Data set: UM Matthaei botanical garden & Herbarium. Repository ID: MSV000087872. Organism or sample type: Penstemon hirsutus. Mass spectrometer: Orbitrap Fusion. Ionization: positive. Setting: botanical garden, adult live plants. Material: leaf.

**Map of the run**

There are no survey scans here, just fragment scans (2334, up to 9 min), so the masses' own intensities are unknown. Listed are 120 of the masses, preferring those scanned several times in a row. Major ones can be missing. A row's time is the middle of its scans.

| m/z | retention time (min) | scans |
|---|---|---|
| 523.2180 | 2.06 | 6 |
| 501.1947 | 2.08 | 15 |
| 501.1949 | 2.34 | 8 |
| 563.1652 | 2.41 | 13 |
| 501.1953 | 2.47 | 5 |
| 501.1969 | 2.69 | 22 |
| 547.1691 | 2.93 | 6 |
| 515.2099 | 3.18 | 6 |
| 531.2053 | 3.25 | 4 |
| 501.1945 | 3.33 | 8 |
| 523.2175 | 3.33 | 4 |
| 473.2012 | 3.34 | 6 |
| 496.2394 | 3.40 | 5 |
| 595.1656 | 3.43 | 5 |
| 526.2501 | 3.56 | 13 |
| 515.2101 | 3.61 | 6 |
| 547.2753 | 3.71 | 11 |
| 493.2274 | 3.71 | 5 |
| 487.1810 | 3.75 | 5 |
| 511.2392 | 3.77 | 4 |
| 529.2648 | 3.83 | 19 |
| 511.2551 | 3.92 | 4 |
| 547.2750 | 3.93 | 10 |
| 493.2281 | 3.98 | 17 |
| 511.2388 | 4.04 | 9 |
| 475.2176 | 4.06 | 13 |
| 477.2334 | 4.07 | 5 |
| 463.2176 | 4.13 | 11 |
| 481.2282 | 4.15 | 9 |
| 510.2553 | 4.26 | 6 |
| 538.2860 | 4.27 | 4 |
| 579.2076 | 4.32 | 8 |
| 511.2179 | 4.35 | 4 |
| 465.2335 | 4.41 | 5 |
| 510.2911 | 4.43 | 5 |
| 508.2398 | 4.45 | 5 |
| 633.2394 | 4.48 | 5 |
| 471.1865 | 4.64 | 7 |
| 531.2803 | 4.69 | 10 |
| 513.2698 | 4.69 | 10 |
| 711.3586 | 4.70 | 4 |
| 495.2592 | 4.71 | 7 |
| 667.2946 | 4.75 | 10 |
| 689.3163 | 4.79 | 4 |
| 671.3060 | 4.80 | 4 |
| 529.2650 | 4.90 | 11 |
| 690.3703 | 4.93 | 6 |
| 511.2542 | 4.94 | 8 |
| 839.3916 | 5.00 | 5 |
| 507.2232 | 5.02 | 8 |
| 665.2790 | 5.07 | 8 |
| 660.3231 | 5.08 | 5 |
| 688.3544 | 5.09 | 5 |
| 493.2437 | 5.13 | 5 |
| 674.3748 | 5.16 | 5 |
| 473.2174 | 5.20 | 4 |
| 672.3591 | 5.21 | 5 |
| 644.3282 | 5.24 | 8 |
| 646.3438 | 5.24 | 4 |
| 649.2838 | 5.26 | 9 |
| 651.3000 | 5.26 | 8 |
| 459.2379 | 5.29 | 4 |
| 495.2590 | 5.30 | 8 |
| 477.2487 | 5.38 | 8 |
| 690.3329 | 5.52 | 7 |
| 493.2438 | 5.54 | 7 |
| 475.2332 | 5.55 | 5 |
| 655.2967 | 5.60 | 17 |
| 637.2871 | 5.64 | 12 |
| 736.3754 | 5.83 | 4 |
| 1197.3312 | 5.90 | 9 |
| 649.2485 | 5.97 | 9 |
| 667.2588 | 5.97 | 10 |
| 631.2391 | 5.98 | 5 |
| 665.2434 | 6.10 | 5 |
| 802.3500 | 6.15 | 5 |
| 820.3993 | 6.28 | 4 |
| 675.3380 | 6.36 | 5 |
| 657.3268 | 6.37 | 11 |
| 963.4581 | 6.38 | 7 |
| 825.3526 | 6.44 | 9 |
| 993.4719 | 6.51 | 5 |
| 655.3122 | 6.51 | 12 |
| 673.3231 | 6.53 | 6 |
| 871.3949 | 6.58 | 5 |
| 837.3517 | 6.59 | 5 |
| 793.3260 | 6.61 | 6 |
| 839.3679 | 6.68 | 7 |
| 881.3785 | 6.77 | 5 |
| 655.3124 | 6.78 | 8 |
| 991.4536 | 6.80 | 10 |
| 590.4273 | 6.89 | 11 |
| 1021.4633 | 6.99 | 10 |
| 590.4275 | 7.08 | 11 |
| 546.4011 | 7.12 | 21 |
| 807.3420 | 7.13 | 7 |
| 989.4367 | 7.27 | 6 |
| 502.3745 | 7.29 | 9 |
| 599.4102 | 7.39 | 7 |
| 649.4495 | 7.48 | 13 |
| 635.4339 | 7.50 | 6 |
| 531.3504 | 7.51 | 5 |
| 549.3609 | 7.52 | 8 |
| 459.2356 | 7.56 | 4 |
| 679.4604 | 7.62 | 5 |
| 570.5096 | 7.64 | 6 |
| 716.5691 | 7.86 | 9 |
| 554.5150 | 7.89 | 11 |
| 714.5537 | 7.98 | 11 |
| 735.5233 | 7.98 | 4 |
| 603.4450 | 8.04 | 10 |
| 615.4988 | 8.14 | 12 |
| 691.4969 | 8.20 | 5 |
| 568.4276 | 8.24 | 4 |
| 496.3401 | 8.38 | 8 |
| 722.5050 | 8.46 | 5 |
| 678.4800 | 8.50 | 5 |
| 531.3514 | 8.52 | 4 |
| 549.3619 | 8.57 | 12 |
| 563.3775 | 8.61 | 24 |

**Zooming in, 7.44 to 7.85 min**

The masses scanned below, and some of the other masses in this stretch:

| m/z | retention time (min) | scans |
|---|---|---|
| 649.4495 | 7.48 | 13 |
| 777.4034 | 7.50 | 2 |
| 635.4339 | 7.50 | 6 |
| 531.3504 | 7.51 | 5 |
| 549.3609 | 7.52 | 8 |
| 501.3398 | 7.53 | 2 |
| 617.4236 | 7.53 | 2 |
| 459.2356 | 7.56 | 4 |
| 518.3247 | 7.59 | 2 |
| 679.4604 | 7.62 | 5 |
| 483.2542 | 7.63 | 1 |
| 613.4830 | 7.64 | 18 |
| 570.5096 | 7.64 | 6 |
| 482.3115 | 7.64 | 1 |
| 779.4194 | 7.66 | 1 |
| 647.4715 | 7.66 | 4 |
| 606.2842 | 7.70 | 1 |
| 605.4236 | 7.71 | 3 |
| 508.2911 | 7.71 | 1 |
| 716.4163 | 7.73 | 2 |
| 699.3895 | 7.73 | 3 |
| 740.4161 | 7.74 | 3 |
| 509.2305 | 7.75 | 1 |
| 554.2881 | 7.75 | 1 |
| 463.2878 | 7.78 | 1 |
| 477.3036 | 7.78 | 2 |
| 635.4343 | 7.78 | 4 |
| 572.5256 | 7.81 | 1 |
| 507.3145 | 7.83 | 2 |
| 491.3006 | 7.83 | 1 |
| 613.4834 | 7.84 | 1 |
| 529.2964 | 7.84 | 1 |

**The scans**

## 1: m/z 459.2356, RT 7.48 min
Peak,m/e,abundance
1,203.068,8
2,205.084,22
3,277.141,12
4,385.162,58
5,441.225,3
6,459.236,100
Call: Likely formula C24H36O7 ([M+Na]+, ion C24H36NaO7+).
Peaks: 203.068 = C10H12NaO3+ | 205.084 = C10H14NaO3+ | 277.141 = C14H22NaO4+ | 385.162 = C20H26NaO6+ | 441.225 = C24H34NaO6+ | 459.236 = C24H36NaO7+ (precursor)

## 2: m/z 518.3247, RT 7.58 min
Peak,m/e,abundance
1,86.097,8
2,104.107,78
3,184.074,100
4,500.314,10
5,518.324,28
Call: [M+H]+ of LPC 18:3, C26H48NO7P (rule-based lipid annotation).
Peaks: 86.097 = C5H12N+ | 104.107 = C5H14NO+ | 184.074 = C5H15NO4P+ | 500.314 = C26H47NO6P+ | 518.324 = C26H49NO7P+ (precursor)

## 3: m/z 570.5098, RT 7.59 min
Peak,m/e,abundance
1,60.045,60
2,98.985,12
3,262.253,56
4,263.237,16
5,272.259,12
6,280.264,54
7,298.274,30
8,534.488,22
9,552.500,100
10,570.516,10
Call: Likely formula C34H67NO5 ([M+H]+, ion C34H68NO5+).
Peaks: 60.045 = C2H6NO+ | 262.253 = C18H32N+ | 263.237 = C18H31O+ | 272.259 = C16H34NO2+ | 280.264 = C18H34NO+ | 298.274 = C18H36NO2+ | 534.488 = C34H64NO3+ | 552.500 = C34H66NO4+ | 570.516 = C34H68NO5+ (precursor)

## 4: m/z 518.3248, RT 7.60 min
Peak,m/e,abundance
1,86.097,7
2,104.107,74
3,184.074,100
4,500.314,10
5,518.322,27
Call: lysophosphatidylcholine; LPC 18:3; C26H48NO7P; [M+H]+.
Peaks: 86.097 = C5H12N+ | 104.107 = C5H14NO+ | 184.074 = C5H15NO4P+ | 500.314 = C26H47NO6P+ | 518.322 = C26H49NO7P+ (precursor)

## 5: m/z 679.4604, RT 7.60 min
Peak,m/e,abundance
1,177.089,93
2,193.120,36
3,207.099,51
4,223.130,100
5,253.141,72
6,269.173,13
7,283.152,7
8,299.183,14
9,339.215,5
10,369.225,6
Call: Tentatively PPG (11), CC(O)COC(C)COC(C)COC(C)COC(C)COC(C)COC(C)COC(C)COC(C)COC(C)COC(C)CO (C33H68O12, [M+Na]+). Another ion of the same compound would help confirm this.
Peaks: 269.173 = C13H26NaO4+ | 299.183 = C14H28NaO5+

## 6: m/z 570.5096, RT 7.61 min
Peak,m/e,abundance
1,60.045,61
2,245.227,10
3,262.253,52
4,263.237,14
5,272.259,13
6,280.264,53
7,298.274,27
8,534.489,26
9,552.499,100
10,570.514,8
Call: Likely formula C34H67NO5 ([M+H]+, ion C34H68NO5+).
Peaks: 60.045 = C2H6NO+ | 245.227 = C18H29+ | 262.253 = C18H32N+ | 263.237 = C18H31O+ | 272.259 = C16H34NO2+ | 280.264 = C18H34NO+ | 298.274 = C18H36NO2+ | 534.489 = C34H64NO3+ | 552.499 = C34H66NO4+ | 570.514 = C34H68NO5+ (precursor)

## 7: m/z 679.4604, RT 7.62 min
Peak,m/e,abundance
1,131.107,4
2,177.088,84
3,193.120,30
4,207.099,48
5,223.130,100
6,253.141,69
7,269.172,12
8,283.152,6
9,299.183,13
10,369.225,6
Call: Tentatively PPG (11), CC(O)COC(C)COC(C)COC(C)COC(C)COC(C)COC(C)COC(C)COC(C)COC(C)COC(C)CO (C33H68O12, [M+Na]+). Another ion of the same compound would help confirm this.
Peaks: 131.107 = C7H15O2+ | 269.172 = C13H26NaO4+ | 299.183 = C14H28NaO5+

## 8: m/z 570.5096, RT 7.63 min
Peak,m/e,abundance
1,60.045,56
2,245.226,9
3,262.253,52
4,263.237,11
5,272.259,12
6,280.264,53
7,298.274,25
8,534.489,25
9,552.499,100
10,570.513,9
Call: Likely formula C34H67NO5 ([M+H]+, ion C34H68NO5+).
Peaks: 60.045 = C2H6NO+ | 245.226 = C18H29+ | 262.253 = C18H32N+ | 263.237 = C18H31O+ | 272.259 = C16H34NO2+ | 280.264 = C18H34NO+ | 298.274 = C18H36NO2+ | 534.489 = C34H64NO3+ | 552.499 = C34H66NO4+ | 570.513 = C34H68NO5+ (precursor)

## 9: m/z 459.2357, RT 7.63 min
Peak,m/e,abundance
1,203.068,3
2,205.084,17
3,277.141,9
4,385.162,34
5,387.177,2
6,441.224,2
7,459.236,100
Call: Likely formula C24H36O7 ([M+Na]+, ion C24H36NaO7+).
Peaks: 203.068 = C10H12NaO3+ | 205.084 = C10H14NaO3+ | 277.141 = C14H22NaO4+ | 385.162 = C20H26NaO6+ | 387.177 = C20H28NaO6+ | 441.224 = C24H34NaO6+ | 459.236 = C24H36NaO7+ (precursor)

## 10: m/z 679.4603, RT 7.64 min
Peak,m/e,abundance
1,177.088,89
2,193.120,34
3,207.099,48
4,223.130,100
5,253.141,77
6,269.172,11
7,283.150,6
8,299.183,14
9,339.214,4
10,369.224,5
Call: Likely PPG (11), CC(O)COC(C)COC(C)COC(C)COC(C)COC(C)COC(C)COC(C)COC(C)COC(C)COC(C)CO (C33H68O12, [M+Na]+). Another ion of the same compound would help confirm this.
Peaks: 269.172 = C13H26NaO4+ | 299.183 = C14H28NaO5+

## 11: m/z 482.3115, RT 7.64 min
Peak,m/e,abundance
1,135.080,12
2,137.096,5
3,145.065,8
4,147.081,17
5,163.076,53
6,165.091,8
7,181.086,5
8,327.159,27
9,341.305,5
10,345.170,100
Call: Tentative formulas, best first: C26H44NO7+, score 0.16. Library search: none.

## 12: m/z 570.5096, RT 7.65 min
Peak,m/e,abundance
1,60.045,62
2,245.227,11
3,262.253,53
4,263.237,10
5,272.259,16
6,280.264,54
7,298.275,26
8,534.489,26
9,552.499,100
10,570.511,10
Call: Likely formula C34H67NO5 ([M+H]+, ion C34H68NO5+).
Peaks: 60.045 = C2H6NO+ | 245.227 = C18H29+ | 262.253 = C18H32N+ | 263.237 = C18H31O+ | 272.259 = C16H34NO2+ | 280.264 = C18H34NO+ | 298.275 = C18H36NO2+ | 534.489 = C34H64NO3+ | 552.499 = C34H66NO4+ | 570.511 = C34H68NO5+ (precursor)

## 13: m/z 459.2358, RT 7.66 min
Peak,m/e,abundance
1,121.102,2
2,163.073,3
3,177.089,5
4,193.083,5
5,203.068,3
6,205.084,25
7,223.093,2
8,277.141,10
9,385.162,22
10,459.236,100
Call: Likely formula C24H36O7 ([M+Na]+, ion C24H36NaO7+).
Peaks: 177.089 = C9H14NaO2+ | 193.083 = C9H14NaO3+ | 203.068 = C10H12NaO3+ | 205.084 = C10H14NaO3+ | 277.141 = C14H22NaO4+ | 385.162 = C20H26NaO6+ | 459.236 = C24H36NaO7+ (precursor)

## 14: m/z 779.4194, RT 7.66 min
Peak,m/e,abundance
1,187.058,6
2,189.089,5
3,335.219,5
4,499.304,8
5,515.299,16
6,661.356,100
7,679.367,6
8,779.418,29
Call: Likely formula C39H64O14 ([M+Na]+, ion C39H64NaO14+). This scan alone may not settle the call.
Peaks: 187.058 = C6H12NaO5+ | 189.089 = C10H14NaO2+ | 335.219 = C18H32NaO4+ | 779.418 = C39H64NaO14+ (precursor)

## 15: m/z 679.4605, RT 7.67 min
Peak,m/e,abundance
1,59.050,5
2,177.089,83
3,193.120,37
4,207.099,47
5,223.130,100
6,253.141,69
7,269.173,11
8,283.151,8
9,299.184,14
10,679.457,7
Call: Likely PPG (11), CC(O)COC(C)COC(C)COC(C)COC(C)COC(C)COC(C)COC(C)COC(C)COC(C)COC(C)CO (C33H68O12, [M+Na]+). Another ion of the same compound would help confirm this.
Peaks: 59.050 = C3H7O+ | 269.173 = C13H26NaO4+ | 299.184 = C14H28NaO5+ | 679.457 = C33H68NaO12+ (precursor)

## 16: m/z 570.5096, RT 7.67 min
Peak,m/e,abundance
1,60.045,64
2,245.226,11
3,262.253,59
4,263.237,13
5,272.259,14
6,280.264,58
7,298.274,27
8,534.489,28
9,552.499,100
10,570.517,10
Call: Likely formula C34H67NO5 ([M+H]+, ion C34H68NO5+).
Peaks: 60.045 = C2H6NO+ | 245.226 = C18H29+ | 262.253 = C18H32N+ | 263.237 = C18H31O+ | 272.259 = C16H34NO2+ | 280.264 = C18H34NO+ | 298.274 = C18H36NO2+ | 534.489 = C34H64NO3+ | 552.499 = C34H66NO4+ | 570.517 = C34H68NO5+ (precursor)

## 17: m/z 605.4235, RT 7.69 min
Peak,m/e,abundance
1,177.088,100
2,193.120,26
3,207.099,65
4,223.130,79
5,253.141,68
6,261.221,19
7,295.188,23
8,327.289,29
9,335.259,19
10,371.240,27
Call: Tentatively Polidocanol, CCCCCCCCCCCCOCCOCCOCCOCCOCCOCCOCCOCCOCCO or a related isomer (C30H62O10, [M+Na]+). Another ion of the same compound would help confirm this.
Peaks: 261.221 = C18H29O+ | 327.289 = C20H39O3+ | 371.240 = C18H36NaO6+

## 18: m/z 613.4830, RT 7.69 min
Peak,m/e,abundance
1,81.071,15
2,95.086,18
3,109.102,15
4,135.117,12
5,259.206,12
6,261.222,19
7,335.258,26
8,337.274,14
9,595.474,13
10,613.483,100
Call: Likely formula C39H64O5 ([M+H]+, ion C39H65O5+).
Peaks: 81.071 = C6H9+ | 95.086 = C7H11+ | 109.102 = C8H13+ | 135.117 = C10H15+ | 259.206 = C18H27O+ | 261.222 = C18H29O+ | 335.258 = C21H35O3+ | 337.274 = C21H37O3+ | 595.474 = C39H63O4+ | 613.483 = C39H65O5+ (precursor)

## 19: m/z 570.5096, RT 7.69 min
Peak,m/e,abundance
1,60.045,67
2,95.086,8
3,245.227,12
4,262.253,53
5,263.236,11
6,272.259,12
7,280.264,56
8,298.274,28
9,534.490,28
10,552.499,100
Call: Likely formula C34H67NO5 ([M+H]+, ion C34H68NO5+).
Peaks: 60.045 = C2H6NO+ | 95.086 = C7H11+ | 245.227 = C18H29+ | 262.253 = C18H32N+ | 263.236 = C18H31O+ | 272.259 = C16H34NO2+ | 280.264 = C18H34NO+ | 298.274 = C18H36NO2+ | 534.490 = C34H64NO3+ | 552.499 = C34H66NO4+

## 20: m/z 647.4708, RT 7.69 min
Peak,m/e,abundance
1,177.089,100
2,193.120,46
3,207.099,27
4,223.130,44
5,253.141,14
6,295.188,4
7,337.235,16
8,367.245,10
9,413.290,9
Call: No confident formula. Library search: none.

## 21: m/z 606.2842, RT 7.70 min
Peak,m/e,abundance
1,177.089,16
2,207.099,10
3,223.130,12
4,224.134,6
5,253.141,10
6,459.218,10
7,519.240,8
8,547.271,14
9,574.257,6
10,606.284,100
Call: Losses from the precursor: CH4O to 574.257. No confident formula. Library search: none.

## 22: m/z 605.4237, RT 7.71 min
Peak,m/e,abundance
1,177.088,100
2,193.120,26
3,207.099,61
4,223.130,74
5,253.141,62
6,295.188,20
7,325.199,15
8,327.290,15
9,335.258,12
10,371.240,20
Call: Tentatively Polidocanol, CCCCCCCCCCCCOCCOCCOCCOCCOCCOCCOCCOCCOCCO or a related isomer (C30H62O10, [M+Na]+). Another ion of the same compound would help confirm this.
Peaks: 327.290 = C20H39O3+ | 371.240 = C18H36NaO6+

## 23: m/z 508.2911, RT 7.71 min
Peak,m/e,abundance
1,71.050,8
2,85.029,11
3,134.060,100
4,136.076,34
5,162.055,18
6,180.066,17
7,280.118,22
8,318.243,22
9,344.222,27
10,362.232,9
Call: Likely formula C27H41NO8 ([M+H]+, ion C27H42NO8+).
Peaks: 71.050 = C4H7O+ | 85.029 = C4H5O2+ | 134.060 = C8H8NO+ | 136.076 = C8H10NO+ | 162.055 = C9H8NO2+ | 180.066 = C9H10NO3+ | 280.118 = C14H18NO5+ | 318.243 = C20H32NO2+ | 344.222 = C21H30NO3+ | 362.232 = C21H32NO4+
Possible structures for C27H41NO8 [M+H]+ (probability): CCCCCCCCCCCC(=O)NC(=Cc1ccc(OC2OC(C)C(O)C(O)C2O)cc1)C(=O)O (in silico): 0.19 | none of these: 0.81

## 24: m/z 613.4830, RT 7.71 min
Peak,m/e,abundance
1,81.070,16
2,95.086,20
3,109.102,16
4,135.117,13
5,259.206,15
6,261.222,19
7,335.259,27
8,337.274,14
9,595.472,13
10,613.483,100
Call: Likely formula C39H64O5 ([M+H]+, ion C39H65O5+).
Peaks: 81.070 = C6H9+ | 95.086 = C7H11+ | 109.102 = C8H13+ | 135.117 = C10H15+ | 259.206 = C18H27O+ | 261.222 = C18H29O+ | 335.259 = C21H35O3+ | 337.274 = C21H37O3+ | 595.472 = C39H63O4+ | 613.483 = C39H65O5+ (precursor)

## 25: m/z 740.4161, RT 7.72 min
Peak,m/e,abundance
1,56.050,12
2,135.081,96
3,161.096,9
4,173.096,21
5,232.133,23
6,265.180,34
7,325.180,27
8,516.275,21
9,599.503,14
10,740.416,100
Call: Tentative composition C45H58NO8+.
Peaks: 56.050 = C3H6N+ | 161.096 = C11H13O+ | 173.096 = C12H13O+ | 232.133 = C14H18NO2+ | 265.180 = C16H25O3+ | 325.180 = C21H25O3+ | 516.275 = C32H38NO5+ | 740.416 = C45H58NO8+ (precursor)

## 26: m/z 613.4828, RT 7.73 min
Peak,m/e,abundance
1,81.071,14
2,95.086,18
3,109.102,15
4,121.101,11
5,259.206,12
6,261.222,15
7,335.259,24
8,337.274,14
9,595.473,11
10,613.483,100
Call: Likely formula C39H64O5 ([M+H]+, ion C39H65O5+).
Peaks: 81.071 = C6H9+ | 95.086 = C7H11+ | 109.102 = C8H13+ | 259.206 = C18H27O+ | 261.222 = C18H29O+ | 335.259 = C21H35O3+ | 337.274 = C21H37O3+ | 595.473 = C39H63O4+ | 613.483 = C39H65O5+ (precursor)

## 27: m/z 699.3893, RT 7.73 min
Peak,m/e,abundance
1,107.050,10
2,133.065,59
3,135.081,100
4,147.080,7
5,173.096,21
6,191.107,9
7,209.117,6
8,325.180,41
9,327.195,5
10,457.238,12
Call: Tentatively CCCCOCC(O)COc1ccc(C(C)(C)c2ccc(OCC(O)COc3ccc(C(C)(C)c4ccc(OCC5CO5)cc4)cc3)cc2)cc1 or a related isomer (C43H54O8, [M+H]+).
Peaks: 107.050 = C7H7O+ | 133.065 = C9H9O+ | 173.096 = C12H13O+ | 191.107 = C12H15O2+ | 209.117 = C12H17O3+ | 325.180 = C21H25O3+ | 327.195 = C21H27O3+ | 457.238 = C30H33O4+
Possible structures for C43H54O8 [M+H]+ (probability): CCCCOCC(O)COc1ccc(C(C)(C)c2ccc(OCC(O)COc3ccc(C(C)(C)c4ccc(OCC5CO5)cc4)cc3)cc2)cc1: 0.40 | CC(C)COCC(O)COc1ccc(C(C)(C)c2ccc(OCC(O)COc3ccc(C(C)(C)c4ccc(OCC5CO5)cc4)cc3)cc2)cc1: 0.12 | none of these: 0.48

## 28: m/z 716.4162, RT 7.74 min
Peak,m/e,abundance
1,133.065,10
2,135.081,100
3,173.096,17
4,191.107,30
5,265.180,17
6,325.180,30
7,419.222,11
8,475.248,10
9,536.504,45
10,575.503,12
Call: Elutes with scan 27, and together they fit one molecule, C43H54O8, as [M+H]+ there and [M+NH4]+ here. Tentatively CCCCOCC(O)COc1ccc(C(C)(C)c2ccc(OCC(O)COc3ccc(C(C)(C)c4ccc(OCC5CO5)cc4)cc3)cc2)cc1 or a related isomer (C43H54O8, [M+NH4]+).
Peaks: 133.065 = C9H9O+ | 173.096 = C12H13O+ | 191.107 = C12H15O2+ | 265.180 = C16H25O3+ | 325.180 = C21H25O3+ | 419.222 = C27H31O4+ | 475.248 = C30H35O5+
Possible structures for C43H54O8 [M+NH4]+ (probability): CCCCOCC(O)COc1ccc(C(C)(C)c2ccc(OCC(O)COc3ccc(C(C)(C)c4ccc(OCC5CO5)cc4)cc3)cc2)cc1: 0.37 | CC(C)COCC(O)COc1ccc(C(C)(C)c2ccc(OCC(O)COc3ccc(C(C)(C)c4ccc(OCC5CO5)cc4)cc3)cc2)cc1: 0.15 | none of these: 0.48

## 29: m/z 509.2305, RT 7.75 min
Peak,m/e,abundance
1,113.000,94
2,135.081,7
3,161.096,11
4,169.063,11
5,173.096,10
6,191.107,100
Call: Tentative composition C26H38O8P+.
Peaks: 113.000 = CH6O4P+ | 161.096 = C11H13O+ | 169.063 = C5H14O4P+ | 173.096 = C12H13O+ | 191.107 = C12H15O2+

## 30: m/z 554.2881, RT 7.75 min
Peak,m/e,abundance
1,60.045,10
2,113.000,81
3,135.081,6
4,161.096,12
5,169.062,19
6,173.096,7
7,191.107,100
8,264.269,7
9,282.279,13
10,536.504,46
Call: Tentative composition C28H45NO8P+.
Peaks: 113.000 = CH6O4P+ | 161.096 = C11H13O+ | 169.062 = C5H14O4P+ | 173.096 = C12H13O+ | 191.107 = C12H15O2+ | 264.269 = C18H34N+ | 282.279 = C18H36NO+

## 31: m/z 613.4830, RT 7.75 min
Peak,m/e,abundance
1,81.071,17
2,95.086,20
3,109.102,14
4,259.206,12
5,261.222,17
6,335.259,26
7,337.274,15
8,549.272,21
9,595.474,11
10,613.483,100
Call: Likely formula C39H64O5 ([M+H]+, ion C39H65O5+).
Peaks: 81.071 = C6H9+ | 95.086 = C7H11+ | 109.102 = C8H13+ | 259.206 = C18H27O+ | 261.222 = C18H29O+ | 335.259 = C21H35O3+ | 337.274 = C21H37O3+ | 595.474 = C39H63O4+ | 613.483 = C39H65O5+ (precursor)

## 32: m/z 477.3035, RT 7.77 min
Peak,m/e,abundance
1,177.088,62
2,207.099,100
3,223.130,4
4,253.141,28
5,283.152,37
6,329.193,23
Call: No confident formula. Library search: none.

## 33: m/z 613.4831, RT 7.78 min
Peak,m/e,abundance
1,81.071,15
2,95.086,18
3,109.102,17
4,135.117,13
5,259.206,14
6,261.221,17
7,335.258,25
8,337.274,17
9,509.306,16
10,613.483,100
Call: Likely formula C39H64O5 ([M+H]+, ion C39H65O5+).
Peaks: 81.071 = C6H9+ | 95.086 = C7H11+ | 109.102 = C8H13+ | 135.117 = C10H15+ | 259.206 = C18H27O+ | 261.221 = C18H29O+ | 335.258 = C21H35O3+ | 337.274 = C21H37O3+ | 613.483 = C39H65O5+ (precursor)

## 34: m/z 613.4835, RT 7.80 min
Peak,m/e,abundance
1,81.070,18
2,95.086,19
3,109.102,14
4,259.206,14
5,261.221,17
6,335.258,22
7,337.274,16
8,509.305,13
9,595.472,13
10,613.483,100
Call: Likely formula C39H64O5 ([M+H]+, ion C39H65O5+).
Peaks: 81.070 = C6H9+ | 95.086 = C7H11+ | 109.102 = C8H13+ | 259.206 = C18H27O+ | 261.221 = C18H29O+ | 335.258 = C21H35O3+ | 337.274 = C21H37O3+ | 595.472 = C39H63O4+ | 613.483 = C39H65O5+ (precursor)

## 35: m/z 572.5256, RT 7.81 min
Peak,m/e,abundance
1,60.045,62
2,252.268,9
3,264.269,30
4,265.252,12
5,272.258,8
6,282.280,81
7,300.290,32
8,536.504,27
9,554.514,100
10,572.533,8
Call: Likely formula C34H69NO5 ([M+H]+, ion C34H70NO5+).
Peaks: 60.045 = C2H6NO+ | 252.268 = C17H34N+ | 264.269 = C18H34N+ | 265.252 = C18H33O+ | 272.258 = C16H34NO2+ | 282.280 = C18H36NO+ | 300.290 = C18H38NO2+ | 536.504 = C34H66NO3+ | 554.514 = C34H68NO4+

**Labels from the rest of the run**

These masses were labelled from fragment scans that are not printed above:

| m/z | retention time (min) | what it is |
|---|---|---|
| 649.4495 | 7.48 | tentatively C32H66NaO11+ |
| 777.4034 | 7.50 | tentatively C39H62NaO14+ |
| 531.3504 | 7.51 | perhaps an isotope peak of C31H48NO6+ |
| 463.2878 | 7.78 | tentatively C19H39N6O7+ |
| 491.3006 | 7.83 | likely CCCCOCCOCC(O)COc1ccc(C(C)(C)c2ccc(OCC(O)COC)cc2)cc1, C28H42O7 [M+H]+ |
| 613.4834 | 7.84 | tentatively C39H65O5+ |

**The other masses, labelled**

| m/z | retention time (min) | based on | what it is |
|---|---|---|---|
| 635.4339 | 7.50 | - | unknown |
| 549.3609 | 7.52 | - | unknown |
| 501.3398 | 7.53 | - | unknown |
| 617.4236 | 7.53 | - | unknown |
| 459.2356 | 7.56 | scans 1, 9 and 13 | probably C24H36O7 [M+Na]+ |
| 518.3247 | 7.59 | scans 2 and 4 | LPC 18:3, C26H48NO7P [M+H]+ |
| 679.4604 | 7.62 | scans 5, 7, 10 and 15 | likely PPG (11), C33H68O12 [M+Na]+, usually a lab contaminant |
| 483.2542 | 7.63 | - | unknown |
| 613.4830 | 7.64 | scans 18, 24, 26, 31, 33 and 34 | probably C39H64O5 [M+H]+ |
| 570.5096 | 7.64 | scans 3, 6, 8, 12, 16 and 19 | probably C34H67NO5 [M+H]+ |
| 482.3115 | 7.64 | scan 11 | unknown |
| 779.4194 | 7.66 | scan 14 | probably C39H64O14 [M+Na]+ |
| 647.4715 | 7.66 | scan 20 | unknown |
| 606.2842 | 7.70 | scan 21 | unknown |
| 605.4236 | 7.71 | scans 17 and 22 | tentatively Polidocanol or an isomer, C30H62O10 [M+Na]+, usually a lab contaminant |
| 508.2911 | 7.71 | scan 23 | probably C27H41NO8 [M+H]+ |
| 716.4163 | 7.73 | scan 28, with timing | probably [M+NH4]+ of the molecule that gives 699.3895 (C43H54O8) |
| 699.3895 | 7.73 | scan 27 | tentatively CCCCOCC(O)COc1ccc(C(C)(C)c2ccc(OCC(O)COc3ccc(C(C)(C)c4ccc(OCC5CO5)cc4)cc3)cc2)cc1 or an isomer, C43H54O8 [M+H]+ |
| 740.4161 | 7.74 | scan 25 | tentatively C45H58NO8+ |
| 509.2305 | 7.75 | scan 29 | tentatively C26H38O8P+ |
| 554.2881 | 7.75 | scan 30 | tentatively C28H45NO8P+ |
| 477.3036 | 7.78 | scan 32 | unknown |
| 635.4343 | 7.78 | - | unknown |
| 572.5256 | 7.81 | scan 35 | probably C34H69NO5 [M+H]+ |
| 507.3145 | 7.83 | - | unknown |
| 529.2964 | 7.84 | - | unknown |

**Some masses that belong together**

- At 7.73 min, 2 masses probably come from one molecule, tentatively CCCCOCC(O)COc1ccc(C(C)(C)c2ccc(OCC(O)COc3ccc(C(C)(C)c4ccc(OCC5CO5)cc4)cc3)cc2)cc1 or an isomer (C43H54O8): 699.3895 [M+H]+ and 716.4163 [M+NH4]+.